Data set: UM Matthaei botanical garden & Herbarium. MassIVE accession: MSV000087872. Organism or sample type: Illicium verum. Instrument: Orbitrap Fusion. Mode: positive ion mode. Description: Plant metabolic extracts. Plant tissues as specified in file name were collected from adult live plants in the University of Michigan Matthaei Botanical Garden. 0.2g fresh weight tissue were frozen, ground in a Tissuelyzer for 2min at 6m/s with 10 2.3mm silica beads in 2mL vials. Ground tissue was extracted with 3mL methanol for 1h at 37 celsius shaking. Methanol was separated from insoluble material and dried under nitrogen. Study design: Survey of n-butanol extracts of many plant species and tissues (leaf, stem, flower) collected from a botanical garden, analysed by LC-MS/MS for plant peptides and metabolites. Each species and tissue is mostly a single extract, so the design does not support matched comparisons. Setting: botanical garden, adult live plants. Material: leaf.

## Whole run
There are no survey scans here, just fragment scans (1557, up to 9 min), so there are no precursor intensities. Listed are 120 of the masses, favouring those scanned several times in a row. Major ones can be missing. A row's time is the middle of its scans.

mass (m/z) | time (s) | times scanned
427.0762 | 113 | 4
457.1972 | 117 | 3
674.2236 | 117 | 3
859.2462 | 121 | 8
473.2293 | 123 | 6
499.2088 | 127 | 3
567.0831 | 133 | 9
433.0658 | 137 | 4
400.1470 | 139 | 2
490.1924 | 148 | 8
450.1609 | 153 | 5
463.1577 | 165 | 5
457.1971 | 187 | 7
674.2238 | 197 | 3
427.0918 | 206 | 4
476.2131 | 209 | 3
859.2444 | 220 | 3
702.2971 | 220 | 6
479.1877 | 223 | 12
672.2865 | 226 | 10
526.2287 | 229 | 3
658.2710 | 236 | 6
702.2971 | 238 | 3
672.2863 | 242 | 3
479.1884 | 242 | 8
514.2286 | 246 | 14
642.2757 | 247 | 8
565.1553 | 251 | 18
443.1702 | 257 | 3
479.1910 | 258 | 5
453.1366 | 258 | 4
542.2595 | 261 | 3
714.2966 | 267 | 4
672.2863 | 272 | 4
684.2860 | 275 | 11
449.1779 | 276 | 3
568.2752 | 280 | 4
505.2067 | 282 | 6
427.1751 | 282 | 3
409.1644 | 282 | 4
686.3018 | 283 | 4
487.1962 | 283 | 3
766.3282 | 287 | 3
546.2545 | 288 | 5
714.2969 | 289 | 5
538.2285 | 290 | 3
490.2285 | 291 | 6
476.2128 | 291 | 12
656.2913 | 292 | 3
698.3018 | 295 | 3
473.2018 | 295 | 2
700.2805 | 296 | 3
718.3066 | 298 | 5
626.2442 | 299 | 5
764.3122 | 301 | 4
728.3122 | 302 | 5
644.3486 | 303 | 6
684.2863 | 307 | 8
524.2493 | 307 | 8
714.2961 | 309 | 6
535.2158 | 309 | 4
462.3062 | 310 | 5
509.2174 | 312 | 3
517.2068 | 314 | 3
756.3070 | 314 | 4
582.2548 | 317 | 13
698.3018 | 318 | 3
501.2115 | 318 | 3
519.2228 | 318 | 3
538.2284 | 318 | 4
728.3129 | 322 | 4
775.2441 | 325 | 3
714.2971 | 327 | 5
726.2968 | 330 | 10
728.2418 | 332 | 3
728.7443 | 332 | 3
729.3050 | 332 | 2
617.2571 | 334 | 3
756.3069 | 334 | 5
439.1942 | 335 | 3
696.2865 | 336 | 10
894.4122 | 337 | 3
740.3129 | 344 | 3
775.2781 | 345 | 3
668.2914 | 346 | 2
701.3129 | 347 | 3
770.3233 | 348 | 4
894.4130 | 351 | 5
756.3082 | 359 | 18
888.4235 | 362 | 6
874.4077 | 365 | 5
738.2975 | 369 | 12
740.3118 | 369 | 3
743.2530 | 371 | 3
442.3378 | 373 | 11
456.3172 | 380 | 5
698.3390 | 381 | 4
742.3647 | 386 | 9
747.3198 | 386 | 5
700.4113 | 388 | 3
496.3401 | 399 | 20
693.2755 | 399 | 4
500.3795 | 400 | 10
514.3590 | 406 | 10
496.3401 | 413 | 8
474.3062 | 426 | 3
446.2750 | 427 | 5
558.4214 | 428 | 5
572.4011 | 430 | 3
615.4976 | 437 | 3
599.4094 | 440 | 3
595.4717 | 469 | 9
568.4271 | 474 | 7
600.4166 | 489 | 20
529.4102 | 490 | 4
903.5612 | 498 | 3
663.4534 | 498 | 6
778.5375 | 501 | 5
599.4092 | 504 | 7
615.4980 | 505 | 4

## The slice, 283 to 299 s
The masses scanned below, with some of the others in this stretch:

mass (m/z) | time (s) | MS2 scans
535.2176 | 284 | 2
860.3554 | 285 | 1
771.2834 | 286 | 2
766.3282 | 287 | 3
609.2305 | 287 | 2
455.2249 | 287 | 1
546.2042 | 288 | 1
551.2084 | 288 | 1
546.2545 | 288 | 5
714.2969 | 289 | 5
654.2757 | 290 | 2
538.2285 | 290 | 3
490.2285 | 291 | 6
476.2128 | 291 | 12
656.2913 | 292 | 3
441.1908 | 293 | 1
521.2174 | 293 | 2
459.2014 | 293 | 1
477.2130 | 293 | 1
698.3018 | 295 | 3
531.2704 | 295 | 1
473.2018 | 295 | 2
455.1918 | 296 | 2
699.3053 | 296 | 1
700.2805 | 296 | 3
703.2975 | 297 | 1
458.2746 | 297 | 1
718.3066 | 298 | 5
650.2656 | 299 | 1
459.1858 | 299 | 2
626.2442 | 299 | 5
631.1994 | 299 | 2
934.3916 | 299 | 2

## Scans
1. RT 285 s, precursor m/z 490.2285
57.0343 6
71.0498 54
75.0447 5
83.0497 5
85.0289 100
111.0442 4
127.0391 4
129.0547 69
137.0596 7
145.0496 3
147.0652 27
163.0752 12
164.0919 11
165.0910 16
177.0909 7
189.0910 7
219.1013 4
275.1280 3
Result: Tentatively Eugenol rutinoside, C=CCc1ccc(OC2OC(COC3OC(C)C(O)C(O)C3O)C(O)C(O)C2O)c(OC)c1 or a related isomer (C22H32O11, [M+NH4]+).
Peak formulas, by exact mass:
  57.0343: C3H5O+
  71.0498: C4H7O+
  75.0447: C3H7O2+
  83.0497: C5H7O+
  85.0289: C4H5O2+
  127.0391: C6H7O3+
  129.0547: C6H9O3+
  147.0652: C6H11O4+
  163.0752: C10H11O2+
  164.0919: C6H14NO4+
  165.0910: C10H13O2+
  177.0909: C11H13O2+
  189.0910: C12H13O2+
Candidates for C22H32O11 [M+NH4]+, with the chance of each:
  35% Eugenol rutinoside, C=CCc1ccc(OC2OC(COC3OC(C)C(O)C(O)C3O)C(O)C(O)C2O)c(OC)c1
  65% none of these

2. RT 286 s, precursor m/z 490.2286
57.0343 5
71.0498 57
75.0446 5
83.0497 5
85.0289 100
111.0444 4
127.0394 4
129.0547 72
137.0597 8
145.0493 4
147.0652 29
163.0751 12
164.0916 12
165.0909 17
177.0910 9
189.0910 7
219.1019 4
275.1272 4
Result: Tentatively Eugenol rutinoside, C=CCc1ccc(OC2OC(COC3OC(C)C(O)C(O)C3O)C(O)C(O)C2O)c(OC)c1 or a related isomer (C22H32O11, [M+NH4]+).
Peak formulas, by exact mass:
  57.0343: C3H5O+
  71.0498: C4H7O+
  75.0446: C3H7O2+
  83.0497: C5H7O+
  85.0289: C4H5O2+
  129.0547: C6H9O3+
  147.0652: C6H11O4+
  163.0751: C10H11O2+
  164.0916: C6H14NO4+
  165.0909: C10H13O2+
  177.0910: C11H13O2+
  189.0910: C12H13O2+
  219.1019: C13H15O3+
Candidates for C22H32O11 [M+NH4]+, with the chance of each:
  35% Eugenol rutinoside, C=CCc1ccc(OC2OC(COC3OC(C)C(O)C(O)C3O)C(O)C(O)C2O)c(OC)c1
  65% none of these

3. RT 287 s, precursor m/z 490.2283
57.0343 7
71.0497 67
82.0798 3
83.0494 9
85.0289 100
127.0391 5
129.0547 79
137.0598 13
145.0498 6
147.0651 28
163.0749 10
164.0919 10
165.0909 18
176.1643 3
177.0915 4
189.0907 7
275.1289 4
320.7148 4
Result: Tentatively Eugenol rutinoside, C=CCc1ccc(OC2OC(COC3OC(C)C(O)C(O)C3O)C(O)C(O)C2O)c(OC)c1 or a related isomer (C22H32O11, [M+NH4]+).
Peak formulas, by exact mass:
  57.0343: C3H5O+
  71.0497: C4H7O+
  83.0494: C5H7O+
  85.0289: C4H5O2+
  127.0391: C6H7O3+
  129.0547: C6H9O3+
  145.0498: C6H9O4+
  147.0651: C6H11O4+
  163.0749: C10H11O2+
  164.0919: C6H14NO4+
  165.0909: C10H13O2+
  177.0915: C11H13O2+
  189.0907: C12H13O2+
Candidates for C22H32O11 [M+NH4]+, with the chance of each:
  35% Eugenol rutinoside, C=CCc1ccc(OC2OC(COC3OC(C)C(O)C(O)C3O)C(O)C(O)C2O)c(OC)c1
  65% none of these

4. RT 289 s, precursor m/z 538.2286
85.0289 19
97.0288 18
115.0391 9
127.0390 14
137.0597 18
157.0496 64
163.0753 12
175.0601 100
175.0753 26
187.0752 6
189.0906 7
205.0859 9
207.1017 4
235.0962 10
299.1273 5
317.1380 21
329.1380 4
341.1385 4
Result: Likely formula C26H32O11 ([M+NH4]+, ion C26H36NO11+).
Peak formulas, by exact mass:
  85.0289: C4H5O2+
  97.0288: C5H5O2+
  115.0391: C5H7O3+
  127.0390: C6H7O3+
  157.0496: C7H9O4+
  163.0753: C10H11O2+
  175.0601: C7H11O5+
  175.0753: C11H11O2+
  187.0752: C12H11O2+
  189.0906: C12H13O2+
  205.0859: C12H13O3+
  207.1017: C12H15O3+
  235.0962: C13H15O4+
  299.1273: C18H19O4+
  317.1380: C18H21O5+
  329.1380: C19H21O5+
  341.1385: C20H21O5+ loss of C6H15NO6

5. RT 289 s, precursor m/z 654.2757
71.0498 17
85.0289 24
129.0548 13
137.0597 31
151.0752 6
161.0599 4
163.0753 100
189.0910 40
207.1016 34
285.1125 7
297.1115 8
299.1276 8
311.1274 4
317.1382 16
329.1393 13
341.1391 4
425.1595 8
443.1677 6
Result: Likely formula C31H40O14 ([M+NH4]+, ion C31H44NO14+).
Peak formulas, by exact mass:
  71.0498: C4H7O+
  85.0289: C4H5O2+
  129.0548: C6H9O3+
  151.0752: C9H11O2+
  161.0599: C10H9O2+
  163.0753: C10H11O2+
  189.0910: C12H13O2+
  207.1016: C12H15O3+
  285.1125: C17H17O4+
  297.1115: C18H17O4+
  299.1276: C18H19O4+
  317.1382: C18H21O5+
  329.1393: C19H21O5+
  341.1391: C20H21O5+
  443.1677: C24H27O8+

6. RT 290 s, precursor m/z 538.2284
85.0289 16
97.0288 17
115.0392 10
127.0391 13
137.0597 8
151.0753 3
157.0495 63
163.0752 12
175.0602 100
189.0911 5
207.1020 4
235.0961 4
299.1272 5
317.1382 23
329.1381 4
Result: Likely formula C26H32O11 ([M+NH4]+, ion C26H36NO11+).
Peak formulas, by exact mass:
  85.0289: C4H5O2+
  97.0288: C5H5O2+
  115.0392: C5H7O3+
  127.0391: C6H7O3+
  157.0495: C7H9O4+
  163.0752: C10H11O2+
  175.0602: C7H11O5+
  189.0911: C12H13O2+
  299.1272: C18H19O4+
  317.1382: C18H21O5+

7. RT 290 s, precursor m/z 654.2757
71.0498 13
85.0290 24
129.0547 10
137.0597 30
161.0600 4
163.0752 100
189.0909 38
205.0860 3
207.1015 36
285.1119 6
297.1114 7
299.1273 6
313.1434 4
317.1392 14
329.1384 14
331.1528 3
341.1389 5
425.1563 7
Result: Likely formula C31H40O14 ([M+NH4]+, ion C31H44NO14+).
Peak formulas, by exact mass:
  71.0498: C4H7O+
  85.0290: C4H5O2+
  129.0547: C6H9O3+
  161.0600: C10H9O2+
  163.0752: C10H11O2+
  189.0909: C12H13O2+
  207.1015: C12H15O3+
  285.1119: C17H17O4+
  297.1114: C18H17O4+
  299.1273: C18H19O4+
  317.1392: C18H21O5+
  329.1384: C19H21O5+
  341.1389: C20H21O5+

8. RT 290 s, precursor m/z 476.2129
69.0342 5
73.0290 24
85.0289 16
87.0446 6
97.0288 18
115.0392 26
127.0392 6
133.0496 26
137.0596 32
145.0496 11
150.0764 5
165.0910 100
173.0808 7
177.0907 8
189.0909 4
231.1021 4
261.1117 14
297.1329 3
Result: Likely formula C21H30O11 ([M+NH4]+, ion C21H34NO11+). Class: Organooxygen compounds.
Peak formulas, by exact mass:
  69.0342: C4H5O+
  73.0290: C3H5O2+
  85.0289: C4H5O2+
  87.0446: C4H7O2+
  97.0288: C5H5O2+
  115.0392: C5H7O3+
  127.0392: C6H7O3+
  133.0496: C5H9O4+
  145.0496: C6H9O4+
  150.0764: C5H12NO4+
  165.0910: C10H13O2+
  173.0808: C8H13O4+
  177.0907: C11H13O2+
  189.0909: C12H13O2+
  261.1117: C15H17O4+
Candidates for C21H30O11 [M+NH4]+, with the chance of each:
  44% Gein, C=CCc1ccc(OC2OC(COC3OCC(O)C(O)C3O)C(O)C(O)C2O)c(OC)c1
  56% none of these

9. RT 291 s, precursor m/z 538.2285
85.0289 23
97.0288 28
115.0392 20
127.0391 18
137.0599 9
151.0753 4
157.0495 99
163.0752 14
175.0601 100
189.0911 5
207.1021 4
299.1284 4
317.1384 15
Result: Likely formula C26H32O11 ([M+NH4]+, ion C26H36NO11+).
Peak formulas, by exact mass:
  85.0289: C4H5O2+
  97.0288: C5H5O2+
  115.0392: C5H7O3+
  127.0391: C6H7O3+
  151.0753: C9H11O2+
  157.0495: C7H9O4+
  163.0752: C10H11O2+
  175.0601: C7H11O5+
  189.0911: C12H13O2+
  317.1384: C18H21O5+

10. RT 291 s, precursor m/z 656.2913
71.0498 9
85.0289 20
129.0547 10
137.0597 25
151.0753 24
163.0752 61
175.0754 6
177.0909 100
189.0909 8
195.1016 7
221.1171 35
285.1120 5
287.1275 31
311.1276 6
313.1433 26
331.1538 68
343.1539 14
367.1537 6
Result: Likely formula C31H42O14 ([M+NH4]+, ion C31H46NO14+).
Peak formulas, by exact mass:
  71.0498: C4H7O+
  85.0289: C4H5O2+
  129.0547: C6H9O3+
  151.0753: C9H11O2+
  163.0752: C10H11O2+
  175.0754: C11H11O2+
  177.0909: C11H13O2+
  189.0909: C12H13O2+
  195.1016: C11H15O3+
  221.1171: C13H17O3+
  285.1120: C17H17O4+
  287.1275: C17H19O4+
  311.1276: C19H19O4+
  313.1433: C19H21O4+
  331.1538: C19H23O5+
  343.1539: C20H23O5+

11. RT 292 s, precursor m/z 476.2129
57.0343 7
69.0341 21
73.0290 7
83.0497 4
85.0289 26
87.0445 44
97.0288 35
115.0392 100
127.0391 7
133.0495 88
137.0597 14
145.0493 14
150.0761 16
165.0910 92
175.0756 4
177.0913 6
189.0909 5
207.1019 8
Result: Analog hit: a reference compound | CC(C)=CCc1cc(OC2OC(COC3OCC(O)(CO)C3O)C(O)C(O)C2O)ccc1O | [M+NH4]+ | delta -14.0157 | -CH2. So [M+NH4]+ of C21H30O11. The formula is firmer than the structure.
Peak formulas, by exact mass:
  57.0343: C3H5O+
  69.0341: C4H5O+
  73.0290: C3H5O2+
  85.0289: C4H5O2+
  87.0445: C4H7O2+
  97.0288: C5H5O2+
  115.0392: C5H7O3+
  127.0391: C6H7O3+
  133.0495: C5H9O4+
  145.0493: C6H9O4+
  150.0761: C5H12NO4+
  165.0910: C10H13O2+
  175.0756: C11H11O2+
  177.0913: C11H13O2+
  189.0909: C12H13O2+
  207.1019: C12H15O3+

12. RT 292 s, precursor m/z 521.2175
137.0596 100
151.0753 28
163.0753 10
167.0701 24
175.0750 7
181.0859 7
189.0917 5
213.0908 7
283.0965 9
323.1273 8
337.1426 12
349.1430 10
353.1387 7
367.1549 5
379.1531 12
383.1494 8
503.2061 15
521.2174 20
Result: The ion is C30H33O8+.
Peak formulas, by exact mass:
  151.0753: C9H11O2+
  163.0753: C10H11O2+
  167.0701: C9H11O3+
  175.0750: C11H11O2+
  181.0859: C10H13O3+
  189.0917: C12H13O2+
  213.0908: C14H13O2+
  283.0965: C17H15O4+
  323.1273: C20H19O4+ loss of C10H14O4
  337.1426: C21H21O4+ loss of C9H12O4
  349.1430: C22H21O4+ loss of C8H12O4
  353.1387: C21H21O5+ loss of C9H12O3
  367.1549: C22H23O5+ loss of C8H10O3
  379.1531: C23H23O5+ loss of C7H10O3
  383.1494: C22H23O6+ loss of C8H10O2
  503.2061: C30H31O7+ loss of H2O
  521.2174: C30H33O8+ precursor

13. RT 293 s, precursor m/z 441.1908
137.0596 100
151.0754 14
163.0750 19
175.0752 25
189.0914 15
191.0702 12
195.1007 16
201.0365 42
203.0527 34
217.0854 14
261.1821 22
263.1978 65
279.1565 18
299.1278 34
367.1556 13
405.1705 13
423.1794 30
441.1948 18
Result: The ion is C25H29O7+.
Peak formulas, by exact mass:
  151.0754: C9H11O2+
  163.0750: C10H11O2+
  175.0752: C11H11O2+
  189.0914: C12H13O2+
  191.0702: C11H11O3+
  195.1007: C11H15O3+
  217.0854: C13H13O3+
  299.1278: C18H19O4+ loss of C7H10O3
  367.1556: C22H23O5+ loss of C3H6O2
  405.1705: C25H25O5+ loss of 2 H2O
  423.1794: C25H27O6+ loss of H2O
  441.1948: C25H29O7+ precursor

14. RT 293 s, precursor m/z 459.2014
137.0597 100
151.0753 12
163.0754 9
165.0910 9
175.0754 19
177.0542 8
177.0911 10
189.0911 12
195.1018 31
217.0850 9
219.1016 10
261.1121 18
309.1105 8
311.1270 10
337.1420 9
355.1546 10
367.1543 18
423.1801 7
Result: Ion formula probably C25H31O8+.
Peak formulas, by exact mass:
  151.0753: C9H11O2+
  163.0754: C10H11O2+
  165.0910: C10H13O2+
  175.0754: C11H11O2+
  177.0542: C10H9O3+
  177.0911: C11H13O2+
  189.0911: C12H13O2+
  195.1018: C11H15O3+
  217.0850: C13H13O3+
  219.1016: C13H15O3+
  261.1121: C15H17O4+ loss of C10H14O4
  309.1105: C19H17O4+ loss of C6H14O4
  311.1270: C19H19O4+ loss of C6H12O4
  337.1420: C21H21O4+ loss of C4H10O4
  355.1546: C21H23O5+ loss of C4H8O3
  367.1543: C22H23O5+ loss of C3H8O3
  423.1801: C25H27O6+ loss of 2 H2O

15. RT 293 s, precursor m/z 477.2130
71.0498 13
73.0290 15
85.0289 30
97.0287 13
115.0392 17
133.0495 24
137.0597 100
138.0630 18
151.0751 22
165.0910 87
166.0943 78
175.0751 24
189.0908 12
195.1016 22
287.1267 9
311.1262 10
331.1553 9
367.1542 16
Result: Fragments with one fitting formula: 115.0392 C5H7O3+, 85.0289 C4H5O2+, 73.0290 C3H5O2+, 71.0498 C4H7O+.

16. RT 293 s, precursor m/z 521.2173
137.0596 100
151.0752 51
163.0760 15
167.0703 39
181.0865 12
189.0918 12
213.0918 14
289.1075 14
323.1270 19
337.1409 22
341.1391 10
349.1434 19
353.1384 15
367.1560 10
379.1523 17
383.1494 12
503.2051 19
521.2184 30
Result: The ion is C30H33O8+.
Peak formulas, by exact mass:
  151.0752: C9H11O2+
  163.0760: C10H11O2+
  167.0703: C9H11O3+
  181.0865: C10H13O3+
  189.0918: C12H13O2+
  213.0918: C14H13O2+
  289.1075: C16H17O5+
  323.1270: C20H19O4+ loss of C10H14O4
  341.1391: C20H21O5+ loss of C10H12O3
  349.1434: C22H21O4+ loss of C8H12O4
  353.1384: C21H21O5+ loss of C9H12O3
  367.1560: C22H23O5+ loss of C8H10O3
  379.1523: C23H23O5+ loss of C7H10O3
  383.1494: C22H23O6+ loss of C8H10O2
  503.2051: C30H31O7+ loss of H2O
  521.2184: C30H33O8+ precursor

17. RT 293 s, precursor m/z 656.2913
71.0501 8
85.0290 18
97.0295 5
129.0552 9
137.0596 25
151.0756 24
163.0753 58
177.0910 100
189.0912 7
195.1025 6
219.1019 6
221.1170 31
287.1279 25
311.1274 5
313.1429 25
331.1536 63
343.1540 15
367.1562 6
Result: Likely formula C31H42O14 ([M+NH4]+, ion C31H46NO14+).
Peak formulas, by exact mass:
  71.0501: C4H7O+
  85.0290: C4H5O2+
  129.0552: C6H9O3+
  151.0756: C9H11O2+
  163.0753: C10H11O2+
  177.0910: C11H13O2+
  189.0912: C12H13O2+
  195.1025: C11H15O3+
  219.1019: C13H15O3+
  221.1170: C13H17O3+
  287.1279: C17H19O4+
  311.1274: C19H19O4+
  313.1429: C19H21O4+
  331.1536: C19H23O5+
  343.1540: C20H23O5+

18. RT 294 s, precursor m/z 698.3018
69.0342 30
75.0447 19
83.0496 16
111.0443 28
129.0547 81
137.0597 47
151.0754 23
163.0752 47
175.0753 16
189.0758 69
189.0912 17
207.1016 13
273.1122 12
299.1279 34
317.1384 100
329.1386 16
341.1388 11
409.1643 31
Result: Likely formula C33H44O15 ([M+NH4]+, ion C33H48NO15+).
Peak formulas, by exact mass:
  69.0342: C4H5O+
  75.0447: C3H7O2+
  83.0496: C5H7O+
  111.0443: C6H7O2+
  129.0547: C6H9O3+
  151.0754: C9H11O2+
  163.0752: C10H11O2+
  175.0753: C11H11O2+
  189.0758: C8H13O5+
  189.0912: C12H13O2+
  207.1016: C12H15O3+
  273.1122: C16H17O4+
  299.1279: C18H19O4+
  317.1384: C18H21O5+
  329.1386: C19H21O5+
  341.1388: C20H21O5+

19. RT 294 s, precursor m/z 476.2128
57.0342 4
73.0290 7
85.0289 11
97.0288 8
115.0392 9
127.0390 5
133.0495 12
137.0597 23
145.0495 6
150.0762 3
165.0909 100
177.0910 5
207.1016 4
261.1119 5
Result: Likely formula C21H30O11 ([M+NH4]+, ion C21H34NO11+). Class: Organooxygen compounds.
Peak formulas, by exact mass:
  73.0290: C3H5O2+
  85.0289: C4H5O2+
  97.0288: C5H5O2+
  115.0392: C5H7O3+
  127.0390: C6H7O3+
  133.0495: C5H9O4+
  145.0495: C6H9O4+
  165.0909: C10H13O2+
  177.0910: C11H13O2+
  207.1016: C12H15O3+
  261.1119: C15H17O4+
Candidates for C21H30O11 [M+NH4]+, with the chance of each:
  44% Gein, C=CCc1ccc(OC2OC(COC3OCC(O)C(O)C3O)C(O)C(O)C2O)c(OC)c1
  56% none of these

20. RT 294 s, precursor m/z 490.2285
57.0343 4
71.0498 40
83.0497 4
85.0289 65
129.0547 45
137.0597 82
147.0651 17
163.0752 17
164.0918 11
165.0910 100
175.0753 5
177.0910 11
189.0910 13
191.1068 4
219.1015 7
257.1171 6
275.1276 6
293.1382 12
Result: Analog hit: Glucopyranoside, 4-ethenylphenyl 6-O-(6-deoxy-alpha-L-mannopyranosyl)- | C=Cc1ccc(OC2OC(COC3OC(C)C(O)C(O)C3O)C(O)C(O)C2O)cc1 | [M+NH4]+ | delta +44.0262 | +C2H4O. That gives C22H32O11 ([M+NH4]+). The formula is firmer than the structure.
Peak formulas, by exact mass:
  57.0343: C3H5O+
  71.0498: C4H7O+
  83.0497: C5H7O+
  85.0289: C4H5O2+
  129.0547: C6H9O3+
  147.0651: C6H11O4+
  163.0752: C10H11O2+
  164.0918: C6H14NO4+
  165.0910: C10H13O2+
  175.0753: C11H11O2+
  177.0910: C11H13O2+
  189.0910: C12H13O2+
  191.1068: C12H15O2+
  219.1015: C13H15O3+

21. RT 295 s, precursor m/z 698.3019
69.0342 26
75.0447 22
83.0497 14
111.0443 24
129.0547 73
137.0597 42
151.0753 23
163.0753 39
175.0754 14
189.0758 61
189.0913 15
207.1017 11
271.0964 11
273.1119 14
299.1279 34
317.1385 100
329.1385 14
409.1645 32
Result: Likely formula C33H44O15 ([M+NH4]+, ion C33H48NO15+).
Peak formulas, by exact mass:
  69.0342: C4H5O+
  75.0447: C3H7O2+
  83.0497: C5H7O+
  111.0443: C6H7O2+
  129.0547: C6H9O3+
  151.0753: C9H11O2+
  163.0753: C10H11O2+
  175.0754: C11H11O2+
  189.0758: C8H13O5+
  189.0913: C12H13O2+
  207.1017: C12H15O3+
  271.0964: C16H15O4+
  273.1119: C16H17O4+
  299.1279: C18H19O4+
  317.1385: C18H21O5+
  329.1385: C19H21O5+

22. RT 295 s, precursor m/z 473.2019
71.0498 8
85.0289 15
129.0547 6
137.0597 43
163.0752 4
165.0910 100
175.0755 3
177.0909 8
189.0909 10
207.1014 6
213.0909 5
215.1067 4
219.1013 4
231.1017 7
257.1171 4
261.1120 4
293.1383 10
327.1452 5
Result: Appears at about the same time as scan 1, and the two masses fit one molecule, C22H32O11, as [M+NH4]+ there and [M+H]+ here. The ion is then C22H33O11+.
Peak formulas, by exact mass:
  71.0498: C4H7O+
  85.0289: C4H5O2+
  129.0547: C6H9O3+
  163.0752: C10H11O2+
  165.0910: C10H13O2+
  177.0909: C11H13O2+
  189.0909: C12H13O2+
  207.1014: C12H15O3+
  213.0909: C14H13O2+
  231.1017: C14H15O3+
  257.1171: C16H17O3+
  293.1383: C16H21O5+ loss of C6H12O6
  327.1452: C16H23O7+ loss of C6H10O4

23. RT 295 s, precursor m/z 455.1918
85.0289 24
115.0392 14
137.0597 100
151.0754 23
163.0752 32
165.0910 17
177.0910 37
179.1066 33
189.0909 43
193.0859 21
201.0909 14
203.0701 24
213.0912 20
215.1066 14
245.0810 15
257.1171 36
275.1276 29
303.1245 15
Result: Losses from the precursor: C6H12O6 to 275.1276. Tentative formulas, best first: C22H31O10+, score 0.53. The first would be C22H30O10 as [M+H]+. Assuming C22H31O10+: fragments: 303.1245 C17H19O5+, 275.1276 C16H19O4+, 257.1171 C16H17O3+, 245.0810 C14H13O4+, 215.1066 C14H15O2+, 213.0912 C14H13O2+, 203.0701 C12H11O3+, 201.0909 C13H13O2+, 193.0859 C11H13O3+, 189.0909 C12H13O2+, 179.1066 C11H15O2+, 177.0910 C11H13O2+, 165.0910 C10H13O2+, 163.0752 C10H11O2+, 151.0754 C9H11O2+, 115.0392 C5H7O3+, 85.0289 C4H5O2+.

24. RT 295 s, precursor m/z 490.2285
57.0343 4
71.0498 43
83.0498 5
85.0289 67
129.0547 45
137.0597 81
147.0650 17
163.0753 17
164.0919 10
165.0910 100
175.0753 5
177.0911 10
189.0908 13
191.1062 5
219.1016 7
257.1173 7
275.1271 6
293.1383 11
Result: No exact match. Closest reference: Glucopyranoside, 4-ethenylphenyl 6-O-(6-deoxy-alpha-L-mannopyranosyl)-, C=Cc1ccc(OC2OC(COC3OC(C)C(O)C(O)C3O)C(O)C(O)C2O)cc1 ([M+NH4]+ 446.2021), shifted by +44.0262 (+C2H4O). Formula C22H32O11, [M+NH4]+. The scaffold is a hypothesis.
Peak formulas, by exact mass:
  57.0343: C3H5O+
  71.0498: C4H7O+
  83.0498: C5H7O+
  85.0289: C4H5O2+
  129.0547: C6H9O3+
  147.0650: C6H11O4+
  163.0753: C10H11O2+
  164.0919: C6H14NO4+
  165.0910: C10H13O2+
  175.0753: C11H11O2+
  177.0911: C11H13O2+
  189.0908: C12H13O2+
  191.1062: C12H15O2+
  219.1016: C13H15O3+

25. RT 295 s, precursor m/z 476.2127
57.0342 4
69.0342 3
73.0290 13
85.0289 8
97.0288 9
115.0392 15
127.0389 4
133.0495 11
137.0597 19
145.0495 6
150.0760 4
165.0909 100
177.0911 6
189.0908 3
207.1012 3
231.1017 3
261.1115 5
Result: Likely formula C21H30O11 ([M+NH4]+, ion C21H34NO11+). Class: Organooxygen compounds.
Peak formulas, by exact mass:
  73.0290: C3H5O2+
  85.0289: C4H5O2+
  97.0288: C5H5O2+
  115.0392: C5H7O3+
  127.0389: C6H7O3+
  133.0495: C5H9O4+
  145.0495: C6H9O4+
  150.0760: C5H12NO4+
  165.0909: C10H13O2+
  177.0911: C11H13O2+
  261.1115: C15H17O4+
Candidates for C21H30O11 [M+NH4]+, with the chance of each:
  44% Gein, C=CCc1ccc(OC2OC(COC3OCC(O)C(O)C3O)C(O)C(O)C2O)c(OC)c1
  56% none of these

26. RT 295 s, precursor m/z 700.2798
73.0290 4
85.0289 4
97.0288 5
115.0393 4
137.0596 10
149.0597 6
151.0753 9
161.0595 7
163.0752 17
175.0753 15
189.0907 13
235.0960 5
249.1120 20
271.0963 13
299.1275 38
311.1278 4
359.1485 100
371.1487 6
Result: Likely formula C32H42O16 ([M+NH4]+, ion C32H46NO16+).
Peak formulas, by exact mass:
  73.0290: C3H5O2+
  97.0288: C5H5O2+
  115.0393: C5H7O3+
  149.0597: C9H9O2+
  151.0753: C9H11O2+
  161.0595: C10H9O2+
  163.0752: C10H11O2+
  175.0753: C11H11O2+
  189.0907: C12H13O2+
  235.0960: C13H15O4+
  249.1120: C14H17O4+
  271.0963: C16H15O4+
  299.1275: C18H19O4+
  311.1278: C19H19O4+
  359.1485: C20H23O6+
  371.1487: C21H23O6+

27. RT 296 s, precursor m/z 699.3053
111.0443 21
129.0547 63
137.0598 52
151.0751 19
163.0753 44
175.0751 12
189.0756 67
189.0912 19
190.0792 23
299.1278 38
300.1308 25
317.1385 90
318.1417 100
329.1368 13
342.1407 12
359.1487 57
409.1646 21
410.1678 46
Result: The ion is C33H48NO15+. The selected precursor is its M+1 isotope peak.

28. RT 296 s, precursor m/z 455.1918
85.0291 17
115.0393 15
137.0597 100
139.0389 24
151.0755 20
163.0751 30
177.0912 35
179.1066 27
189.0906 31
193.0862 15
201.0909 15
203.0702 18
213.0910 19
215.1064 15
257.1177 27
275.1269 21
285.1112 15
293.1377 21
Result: Losses from the precursor: C6H10O5 to 293.1377, C6H12O6 to 275.1269. Tentative formulas, best first: C22H31O10+, score 0.52; C23H27N4O6+, score 0.12. The first would be C22H30O10 as [M+H]+. Assuming C22H31O10+: assigned product ions: 293.1377 C16H21O5+, 275.1269 C16H19O4+, 257.1177 C16H17O3+, 215.1064 C14H15O2+, 213.0910 C14H13O2+, 203.0702 C12H11O3+, 201.0909 C13H13O2+, 193.0862 C11H13O3+, 189.0906 C12H13O2+, 179.1066 C11H15O2+, 177.0912 C11H13O2+, 163.0751 C10H11O2+, 151.0755 C9H11O2+, 139.0389 C7H7O3+, 115.0393 C5H7O3+, 85.0291 C4H5O2+.

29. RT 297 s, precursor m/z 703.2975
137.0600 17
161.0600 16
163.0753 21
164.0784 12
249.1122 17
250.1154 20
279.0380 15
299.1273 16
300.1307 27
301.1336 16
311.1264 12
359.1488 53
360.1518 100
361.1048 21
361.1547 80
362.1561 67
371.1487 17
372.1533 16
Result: Ion formula probably C36H47O14+. This ion alone may not settle the call.
Peak formulas, by exact mass:
  161.0600: C10H9O2+
  163.0753: C10H11O2+
  249.1122: C14H17O4+
  299.1273: C18H19O4+
  311.1264: C19H19O4+
  359.1488: C20H23O6+
  360.1518: C27H20O+•
  362.1561: C16H26O9+•
  371.1487: C21H23O6+
  372.1533: C28H20O+•

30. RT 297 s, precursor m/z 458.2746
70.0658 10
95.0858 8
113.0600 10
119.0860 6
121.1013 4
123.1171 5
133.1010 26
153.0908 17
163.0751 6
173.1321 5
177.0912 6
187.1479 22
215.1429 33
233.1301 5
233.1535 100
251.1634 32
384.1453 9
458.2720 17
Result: Likely formula C23H36O8 ([M+NH4]+, ion C23H40NO8+). Class: Prenol lipids.
Peak formulas, by exact mass:
  95.0858: C7H11+
  113.0600: C6H9O2+
  119.0860: C9H11+
  123.1171: C9H15+
  133.1010: C10H13+
  153.0908: C9H13O2+
  163.0751: C10H11O2+
  173.1321: C13H17+
  177.0912: C11H13O2+
  187.1479: C14H19+
  215.1429: C15H19O+
  233.1535: C15H21O2+
  251.1634: C15H23O3+
  458.2720: C23H40NO8+ precursor

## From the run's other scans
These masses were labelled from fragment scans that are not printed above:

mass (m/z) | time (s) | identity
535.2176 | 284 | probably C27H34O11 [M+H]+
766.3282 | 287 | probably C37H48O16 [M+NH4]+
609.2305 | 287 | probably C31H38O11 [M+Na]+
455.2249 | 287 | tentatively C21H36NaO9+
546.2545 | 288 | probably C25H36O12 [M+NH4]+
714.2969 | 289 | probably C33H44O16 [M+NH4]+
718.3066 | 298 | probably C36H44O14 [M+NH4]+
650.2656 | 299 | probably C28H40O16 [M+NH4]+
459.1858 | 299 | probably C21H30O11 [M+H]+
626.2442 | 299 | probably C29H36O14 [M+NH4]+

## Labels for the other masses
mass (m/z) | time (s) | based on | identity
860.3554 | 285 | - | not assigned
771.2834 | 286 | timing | probably [M+Na]+ of the molecule that gives 766.3282 (C37H48O16)
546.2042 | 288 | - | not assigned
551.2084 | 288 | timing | probably [M+Na]+ of the molecule that gives 546.2545 (C25H36O12)
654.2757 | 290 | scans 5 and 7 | probably C31H40O14 [M+NH4]+
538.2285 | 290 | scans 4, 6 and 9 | probably C26H32O11 [M+NH4]+
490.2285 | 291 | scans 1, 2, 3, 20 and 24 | tentatively Eugenol rutinoside or an isomer, C22H32O11 [M+NH4]+
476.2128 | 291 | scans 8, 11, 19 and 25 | probably C21H30O11 [M+NH4]+
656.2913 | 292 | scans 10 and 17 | probably C31H42O14 [M+NH4]+
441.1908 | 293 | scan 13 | C25H29O7+
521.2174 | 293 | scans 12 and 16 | C30H33O8+
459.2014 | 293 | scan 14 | tentatively C25H31O8+
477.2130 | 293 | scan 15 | not assigned
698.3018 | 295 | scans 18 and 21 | probably C33H44O15 [M+NH4]+
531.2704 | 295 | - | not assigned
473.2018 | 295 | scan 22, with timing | probably [M+H]+ of the molecule that gives 490.2285 (tentatively Eugenol rutinoside or an isomer)
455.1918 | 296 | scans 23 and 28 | not assigned
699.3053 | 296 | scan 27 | perhaps an isotope peak of C33H48NO15+
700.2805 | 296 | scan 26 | probably C32H42O16 [M+NH4]+
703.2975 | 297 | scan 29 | tentatively C36H47O14+
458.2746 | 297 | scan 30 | probably C23H36O8 [M+NH4]+
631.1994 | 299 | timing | probably [M+Na]+ of the molecule that gives 626.2442 (C29H36O14)
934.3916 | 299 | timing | probably [2M+NH4]+ of the molecule that gives 459.1858 (C21H30O11)

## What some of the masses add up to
- At 287 s, 2 masses probably come from one molecule, C37H48O16: 766.3282 [M+NH4]+ and 771.2834 [M+Na]+.
- At 288 s, 2 masses probably come from one molecule, C25H36O12: 546.2545 [M+NH4]+ and 551.2084 [M+Na]+.
- At 291 s, 2 masses probably come from one molecule, tentatively Eugenol rutinoside or an isomer (C22H32O11): 490.2285 [M+NH4]+ and 473.2018 [M+H]+.
- At 299 s, 2 masses probably come from one molecule, C21H30O11: 459.1858 [M+H]+ and 934.3916 [2M+NH4]+.
- At 299 s, 2 masses probably come from one molecule, C29H36O14: 626.2442 [M+NH4]+ and 631.1994 [M+Na]+.